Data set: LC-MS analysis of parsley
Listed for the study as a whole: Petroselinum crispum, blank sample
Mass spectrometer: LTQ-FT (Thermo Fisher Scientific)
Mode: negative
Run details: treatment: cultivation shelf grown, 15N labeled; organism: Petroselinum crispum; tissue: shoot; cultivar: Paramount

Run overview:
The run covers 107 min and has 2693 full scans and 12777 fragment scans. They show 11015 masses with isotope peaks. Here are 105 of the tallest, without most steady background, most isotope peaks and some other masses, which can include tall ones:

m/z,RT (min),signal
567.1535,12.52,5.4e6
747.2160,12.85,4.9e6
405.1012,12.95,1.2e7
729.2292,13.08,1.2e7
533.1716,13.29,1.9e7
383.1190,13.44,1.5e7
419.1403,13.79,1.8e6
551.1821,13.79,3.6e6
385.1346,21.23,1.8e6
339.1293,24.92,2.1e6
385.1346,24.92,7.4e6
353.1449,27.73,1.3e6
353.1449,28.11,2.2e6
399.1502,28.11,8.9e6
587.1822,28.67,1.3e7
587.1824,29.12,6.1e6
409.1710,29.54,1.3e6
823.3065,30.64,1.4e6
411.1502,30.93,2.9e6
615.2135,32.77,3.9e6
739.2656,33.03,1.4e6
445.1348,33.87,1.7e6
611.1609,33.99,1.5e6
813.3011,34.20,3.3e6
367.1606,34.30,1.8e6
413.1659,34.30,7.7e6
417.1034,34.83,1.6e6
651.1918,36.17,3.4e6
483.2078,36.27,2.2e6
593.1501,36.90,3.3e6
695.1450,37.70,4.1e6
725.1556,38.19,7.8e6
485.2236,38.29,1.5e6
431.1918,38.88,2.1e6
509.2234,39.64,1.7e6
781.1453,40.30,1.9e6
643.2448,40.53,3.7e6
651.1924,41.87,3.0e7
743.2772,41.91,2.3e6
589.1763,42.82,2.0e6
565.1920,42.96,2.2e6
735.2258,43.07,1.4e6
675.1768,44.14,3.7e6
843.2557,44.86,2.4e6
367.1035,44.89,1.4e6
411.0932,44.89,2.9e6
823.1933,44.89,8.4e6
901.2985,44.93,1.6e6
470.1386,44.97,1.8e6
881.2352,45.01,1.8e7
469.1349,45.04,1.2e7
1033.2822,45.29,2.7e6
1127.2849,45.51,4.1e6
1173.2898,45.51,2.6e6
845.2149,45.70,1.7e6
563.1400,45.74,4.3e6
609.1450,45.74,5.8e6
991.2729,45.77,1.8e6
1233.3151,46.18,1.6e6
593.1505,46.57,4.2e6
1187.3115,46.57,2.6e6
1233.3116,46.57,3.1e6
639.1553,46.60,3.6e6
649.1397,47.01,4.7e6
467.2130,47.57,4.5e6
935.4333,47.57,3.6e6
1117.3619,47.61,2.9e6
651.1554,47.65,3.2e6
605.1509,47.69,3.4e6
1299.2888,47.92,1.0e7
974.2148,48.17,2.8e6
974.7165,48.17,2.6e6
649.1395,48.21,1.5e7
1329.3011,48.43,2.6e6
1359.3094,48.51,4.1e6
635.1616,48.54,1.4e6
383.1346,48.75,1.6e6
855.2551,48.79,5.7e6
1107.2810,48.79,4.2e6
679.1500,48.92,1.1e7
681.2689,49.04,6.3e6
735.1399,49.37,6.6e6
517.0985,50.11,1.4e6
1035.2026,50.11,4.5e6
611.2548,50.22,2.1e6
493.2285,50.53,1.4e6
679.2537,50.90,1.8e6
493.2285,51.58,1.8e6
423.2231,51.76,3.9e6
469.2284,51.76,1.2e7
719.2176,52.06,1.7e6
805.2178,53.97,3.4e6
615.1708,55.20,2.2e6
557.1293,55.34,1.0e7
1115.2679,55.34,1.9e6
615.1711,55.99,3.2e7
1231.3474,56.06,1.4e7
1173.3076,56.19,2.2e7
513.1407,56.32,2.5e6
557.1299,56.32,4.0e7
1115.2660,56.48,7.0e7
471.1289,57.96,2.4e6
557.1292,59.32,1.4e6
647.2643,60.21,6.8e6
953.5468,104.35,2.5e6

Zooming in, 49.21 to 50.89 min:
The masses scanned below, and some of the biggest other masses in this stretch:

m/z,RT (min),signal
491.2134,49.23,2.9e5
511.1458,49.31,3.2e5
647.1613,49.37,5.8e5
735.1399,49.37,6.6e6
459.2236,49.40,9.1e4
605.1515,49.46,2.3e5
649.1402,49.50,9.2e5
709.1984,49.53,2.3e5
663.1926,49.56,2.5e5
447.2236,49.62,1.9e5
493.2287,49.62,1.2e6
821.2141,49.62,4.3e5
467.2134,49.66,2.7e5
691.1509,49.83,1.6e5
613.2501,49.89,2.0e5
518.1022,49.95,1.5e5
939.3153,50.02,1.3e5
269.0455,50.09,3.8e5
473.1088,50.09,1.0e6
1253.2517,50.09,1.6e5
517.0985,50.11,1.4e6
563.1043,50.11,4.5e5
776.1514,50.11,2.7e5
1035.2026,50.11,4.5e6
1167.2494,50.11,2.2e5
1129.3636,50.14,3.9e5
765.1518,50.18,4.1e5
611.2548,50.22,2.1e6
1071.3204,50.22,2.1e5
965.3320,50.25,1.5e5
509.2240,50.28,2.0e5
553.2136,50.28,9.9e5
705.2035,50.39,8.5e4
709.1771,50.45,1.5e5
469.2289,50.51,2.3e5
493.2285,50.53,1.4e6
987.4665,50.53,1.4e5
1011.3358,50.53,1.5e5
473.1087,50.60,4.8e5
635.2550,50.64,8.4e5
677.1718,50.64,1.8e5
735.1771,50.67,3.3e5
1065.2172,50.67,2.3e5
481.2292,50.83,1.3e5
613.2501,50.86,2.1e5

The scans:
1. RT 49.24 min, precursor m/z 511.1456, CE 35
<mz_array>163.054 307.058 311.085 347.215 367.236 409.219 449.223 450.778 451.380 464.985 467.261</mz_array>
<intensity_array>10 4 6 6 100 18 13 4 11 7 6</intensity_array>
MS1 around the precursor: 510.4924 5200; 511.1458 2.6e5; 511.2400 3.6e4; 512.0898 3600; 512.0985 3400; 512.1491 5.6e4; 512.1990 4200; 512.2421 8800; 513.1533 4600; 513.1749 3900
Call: Ion formula probably C23H27O13-. This scan alone may not settle the call. Much of the strong signal is not assigned to this ion.

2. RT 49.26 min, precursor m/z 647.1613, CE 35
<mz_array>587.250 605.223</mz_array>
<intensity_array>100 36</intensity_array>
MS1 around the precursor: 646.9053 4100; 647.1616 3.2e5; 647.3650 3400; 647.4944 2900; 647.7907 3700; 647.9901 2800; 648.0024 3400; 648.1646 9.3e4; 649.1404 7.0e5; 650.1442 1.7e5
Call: Composition C30H31O16-; not identified further. This scan alone may not settle the call. Much of the strong signal is not assigned to this ion.

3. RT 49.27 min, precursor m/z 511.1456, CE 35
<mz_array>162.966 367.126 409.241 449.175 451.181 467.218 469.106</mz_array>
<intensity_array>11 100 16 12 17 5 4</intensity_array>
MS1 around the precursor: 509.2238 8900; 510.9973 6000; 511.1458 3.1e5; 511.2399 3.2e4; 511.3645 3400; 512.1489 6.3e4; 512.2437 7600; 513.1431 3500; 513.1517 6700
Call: Ion formula probably C23H27O13-. This scan alone may not settle the call.

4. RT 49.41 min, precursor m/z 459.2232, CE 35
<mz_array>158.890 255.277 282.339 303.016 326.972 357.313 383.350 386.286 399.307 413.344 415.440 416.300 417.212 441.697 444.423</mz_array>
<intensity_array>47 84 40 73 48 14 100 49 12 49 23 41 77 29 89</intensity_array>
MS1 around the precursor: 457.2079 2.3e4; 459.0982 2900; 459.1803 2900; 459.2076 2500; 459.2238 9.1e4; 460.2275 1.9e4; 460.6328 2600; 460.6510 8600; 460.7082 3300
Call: Ion formula probably C22H35O10-. Another ion of the same compound would help confirm this. Much of the strong signal is not assigned to this ion.

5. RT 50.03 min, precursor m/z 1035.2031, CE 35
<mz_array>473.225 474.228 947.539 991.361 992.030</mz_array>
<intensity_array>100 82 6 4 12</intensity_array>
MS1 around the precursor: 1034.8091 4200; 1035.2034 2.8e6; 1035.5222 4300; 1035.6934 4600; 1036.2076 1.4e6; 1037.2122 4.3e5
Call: Ion formula probably C48H43O26-.

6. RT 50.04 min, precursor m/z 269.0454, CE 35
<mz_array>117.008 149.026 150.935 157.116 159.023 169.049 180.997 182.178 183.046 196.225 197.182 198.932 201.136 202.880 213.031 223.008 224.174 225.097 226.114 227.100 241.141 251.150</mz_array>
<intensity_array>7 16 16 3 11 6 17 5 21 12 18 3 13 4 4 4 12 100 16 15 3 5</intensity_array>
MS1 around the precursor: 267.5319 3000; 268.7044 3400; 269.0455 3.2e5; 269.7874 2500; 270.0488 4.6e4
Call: Ion formula probably C15H9O5-. Much of the strong signal is not assigned to this ion.

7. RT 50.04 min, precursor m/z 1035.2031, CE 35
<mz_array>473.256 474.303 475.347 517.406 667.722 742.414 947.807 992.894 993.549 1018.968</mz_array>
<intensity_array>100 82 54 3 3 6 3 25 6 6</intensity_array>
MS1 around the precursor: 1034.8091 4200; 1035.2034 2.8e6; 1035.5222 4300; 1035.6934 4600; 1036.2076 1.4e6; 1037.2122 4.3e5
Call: Ion formula probably C48H43O26-. This scan alone may not settle the call.

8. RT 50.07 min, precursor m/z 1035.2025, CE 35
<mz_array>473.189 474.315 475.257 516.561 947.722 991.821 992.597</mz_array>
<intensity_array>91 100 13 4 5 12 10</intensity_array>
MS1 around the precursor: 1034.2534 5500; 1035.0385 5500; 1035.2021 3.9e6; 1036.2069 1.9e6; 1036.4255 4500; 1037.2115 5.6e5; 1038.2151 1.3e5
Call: Ion formula probably C48H43O26-. This scan alone may not settle the call.

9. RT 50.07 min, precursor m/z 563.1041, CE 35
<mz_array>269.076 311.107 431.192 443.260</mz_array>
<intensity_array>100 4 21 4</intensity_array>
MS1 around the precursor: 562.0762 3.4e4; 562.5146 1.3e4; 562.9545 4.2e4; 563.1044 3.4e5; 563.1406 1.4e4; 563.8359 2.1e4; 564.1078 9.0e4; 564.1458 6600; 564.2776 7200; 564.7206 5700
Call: Ranked ion formulas (unconfirmed): C33H18F3N2O2S- 0.22.

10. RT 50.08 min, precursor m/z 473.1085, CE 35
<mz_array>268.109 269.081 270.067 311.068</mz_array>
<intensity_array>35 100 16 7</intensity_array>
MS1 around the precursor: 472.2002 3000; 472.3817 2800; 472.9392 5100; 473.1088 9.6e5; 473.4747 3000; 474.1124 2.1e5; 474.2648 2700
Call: Composition C23H21O11-; not identified further. This scan alone may not settle the call.

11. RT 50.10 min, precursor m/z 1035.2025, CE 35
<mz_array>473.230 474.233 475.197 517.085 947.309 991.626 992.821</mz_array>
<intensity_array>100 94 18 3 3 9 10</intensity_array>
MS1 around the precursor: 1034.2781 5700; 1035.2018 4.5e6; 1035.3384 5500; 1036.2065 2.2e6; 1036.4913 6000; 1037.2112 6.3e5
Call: Ion formula probably C48H43O26-. This scan alone may not settle the call.
Annotated peaks:
  m/z 473.230 C37H29-
  m/z 475.197 C25H31O9-

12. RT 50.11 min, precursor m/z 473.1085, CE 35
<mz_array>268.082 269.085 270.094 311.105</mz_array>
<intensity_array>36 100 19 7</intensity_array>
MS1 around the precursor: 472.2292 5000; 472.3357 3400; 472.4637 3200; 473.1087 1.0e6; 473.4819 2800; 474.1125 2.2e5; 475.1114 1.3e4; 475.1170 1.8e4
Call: Composition C23H21O11-; not identified further. This scan alone may not settle the call. Much of the strong signal is not assigned to this ion.

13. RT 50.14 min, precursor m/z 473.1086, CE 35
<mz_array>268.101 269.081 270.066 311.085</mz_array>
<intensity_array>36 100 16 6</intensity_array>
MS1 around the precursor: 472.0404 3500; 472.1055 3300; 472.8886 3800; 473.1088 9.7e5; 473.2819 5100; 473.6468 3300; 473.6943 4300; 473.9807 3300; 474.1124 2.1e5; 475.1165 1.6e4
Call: Composition C23H21O11-; not identified further. This scan alone may not settle the call.

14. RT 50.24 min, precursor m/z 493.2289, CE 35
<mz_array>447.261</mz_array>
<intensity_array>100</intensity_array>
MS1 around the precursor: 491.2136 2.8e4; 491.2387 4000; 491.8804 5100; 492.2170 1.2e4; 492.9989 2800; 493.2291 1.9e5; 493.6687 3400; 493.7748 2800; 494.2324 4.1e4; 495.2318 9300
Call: Composition C22H37O12-; not identified further. This scan alone may not settle the call. Much of the strong signal is not assigned to this ion.

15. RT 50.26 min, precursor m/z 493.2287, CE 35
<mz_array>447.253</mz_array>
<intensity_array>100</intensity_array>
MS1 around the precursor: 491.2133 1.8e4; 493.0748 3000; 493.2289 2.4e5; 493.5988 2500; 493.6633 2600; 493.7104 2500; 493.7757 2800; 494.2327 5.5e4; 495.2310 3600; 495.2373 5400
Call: Composition C22H37O12-; not identified further. This scan alone may not settle the call. Much of the strong signal is not assigned to this ion.

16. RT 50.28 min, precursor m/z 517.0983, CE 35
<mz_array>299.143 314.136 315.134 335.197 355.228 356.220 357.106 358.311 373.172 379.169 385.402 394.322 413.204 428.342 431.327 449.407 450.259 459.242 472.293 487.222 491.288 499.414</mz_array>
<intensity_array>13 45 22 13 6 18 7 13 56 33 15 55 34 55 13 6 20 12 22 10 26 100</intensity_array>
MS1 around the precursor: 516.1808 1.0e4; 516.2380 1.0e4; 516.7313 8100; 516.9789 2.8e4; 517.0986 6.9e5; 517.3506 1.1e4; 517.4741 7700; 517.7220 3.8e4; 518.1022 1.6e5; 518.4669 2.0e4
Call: Ion formula probably C24H21O13-. Another ion of the same compound would help confirm this. Much of the strong signal is not assigned to this ion.

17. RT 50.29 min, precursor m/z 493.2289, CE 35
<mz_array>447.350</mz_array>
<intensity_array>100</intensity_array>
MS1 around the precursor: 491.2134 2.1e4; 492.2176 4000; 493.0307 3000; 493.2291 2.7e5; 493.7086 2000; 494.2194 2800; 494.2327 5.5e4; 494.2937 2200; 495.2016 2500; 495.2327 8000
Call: Composition C22H37O12-; not identified further. This scan alone may not settle the call. Much of the strong signal is not assigned to this ion.

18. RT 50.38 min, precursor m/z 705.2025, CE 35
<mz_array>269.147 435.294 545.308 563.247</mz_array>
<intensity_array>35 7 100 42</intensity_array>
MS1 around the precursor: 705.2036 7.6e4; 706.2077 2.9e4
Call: Composition C33H37O17-; not identified further. This scan alone may not settle the call. Much of the strong signal is not assigned to this ion.

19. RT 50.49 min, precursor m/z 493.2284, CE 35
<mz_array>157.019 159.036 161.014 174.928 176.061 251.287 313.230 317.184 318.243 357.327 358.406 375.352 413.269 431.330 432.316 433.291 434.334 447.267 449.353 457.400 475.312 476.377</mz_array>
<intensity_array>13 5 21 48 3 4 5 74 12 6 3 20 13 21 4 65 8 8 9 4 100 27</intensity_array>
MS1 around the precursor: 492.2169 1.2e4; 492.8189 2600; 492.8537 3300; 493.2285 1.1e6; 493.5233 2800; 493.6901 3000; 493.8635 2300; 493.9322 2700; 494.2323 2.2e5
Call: Composition C22H37O12-; not identified further. This scan alone may not settle the call. Much of the strong signal is not assigned to this ion.

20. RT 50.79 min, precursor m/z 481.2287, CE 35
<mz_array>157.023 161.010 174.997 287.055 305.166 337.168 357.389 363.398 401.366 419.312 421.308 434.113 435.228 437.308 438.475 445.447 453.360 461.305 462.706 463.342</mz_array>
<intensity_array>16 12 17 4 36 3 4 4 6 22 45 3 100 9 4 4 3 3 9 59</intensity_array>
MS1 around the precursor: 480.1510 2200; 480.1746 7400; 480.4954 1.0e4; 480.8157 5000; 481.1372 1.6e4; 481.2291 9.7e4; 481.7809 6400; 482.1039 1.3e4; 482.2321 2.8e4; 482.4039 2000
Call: Ion formula probably C21H37O12-. Much of the strong signal is not assigned to this ion.

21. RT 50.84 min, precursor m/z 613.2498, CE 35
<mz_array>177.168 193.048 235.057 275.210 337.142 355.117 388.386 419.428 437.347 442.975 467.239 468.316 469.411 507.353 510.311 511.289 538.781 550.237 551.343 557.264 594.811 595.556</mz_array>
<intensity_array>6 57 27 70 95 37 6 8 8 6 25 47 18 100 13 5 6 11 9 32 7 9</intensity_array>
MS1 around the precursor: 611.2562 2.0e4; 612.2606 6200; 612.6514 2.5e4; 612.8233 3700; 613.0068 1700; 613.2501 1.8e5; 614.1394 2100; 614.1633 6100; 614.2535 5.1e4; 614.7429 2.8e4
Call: C29H32F3N8O4-; most likely C28H31F3N8O2 as [M+HCOO]-. No structure assigned.

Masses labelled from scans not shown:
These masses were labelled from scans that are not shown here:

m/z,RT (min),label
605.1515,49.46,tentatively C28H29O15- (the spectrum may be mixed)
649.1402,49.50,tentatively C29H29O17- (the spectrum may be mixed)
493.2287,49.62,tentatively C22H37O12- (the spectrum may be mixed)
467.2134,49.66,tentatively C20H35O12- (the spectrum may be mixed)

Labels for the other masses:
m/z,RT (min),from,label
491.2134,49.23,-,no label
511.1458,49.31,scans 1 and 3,tentatively C23H27O13- (the spectrum may be mixed)
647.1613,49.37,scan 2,probably C30H31O16- (the spectrum may be mixed)
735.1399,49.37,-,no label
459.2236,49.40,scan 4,tentatively C22H35O10- (the spectrum may be mixed)
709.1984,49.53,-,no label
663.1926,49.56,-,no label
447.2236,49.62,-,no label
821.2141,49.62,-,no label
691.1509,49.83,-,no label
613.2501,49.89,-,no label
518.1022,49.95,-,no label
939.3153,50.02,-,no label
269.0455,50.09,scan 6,tentatively C15H9O5- (the spectrum may be mixed)
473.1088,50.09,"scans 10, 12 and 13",probably C23H21O11-
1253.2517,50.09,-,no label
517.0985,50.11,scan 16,tentatively C24H21O13- (the spectrum may be mixed)
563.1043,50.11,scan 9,no label
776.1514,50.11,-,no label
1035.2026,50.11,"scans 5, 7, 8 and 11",tentatively C48H43O26-
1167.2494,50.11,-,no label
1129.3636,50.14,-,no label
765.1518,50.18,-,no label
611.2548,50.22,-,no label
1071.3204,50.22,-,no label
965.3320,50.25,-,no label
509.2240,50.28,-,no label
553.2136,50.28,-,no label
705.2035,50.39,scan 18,probably C33H37O17- (the spectrum may be mixed)
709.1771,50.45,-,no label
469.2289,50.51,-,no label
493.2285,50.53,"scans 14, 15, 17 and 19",probably C22H37O12- (the spectrum may be mixed)
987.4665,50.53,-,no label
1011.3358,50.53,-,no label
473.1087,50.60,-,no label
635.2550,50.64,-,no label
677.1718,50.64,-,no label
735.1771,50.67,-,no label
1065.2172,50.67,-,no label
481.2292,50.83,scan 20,tentatively C21H37O12- (the spectrum may be mixed)
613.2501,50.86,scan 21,probably C28H31F3N8O2 [M+HCOO]-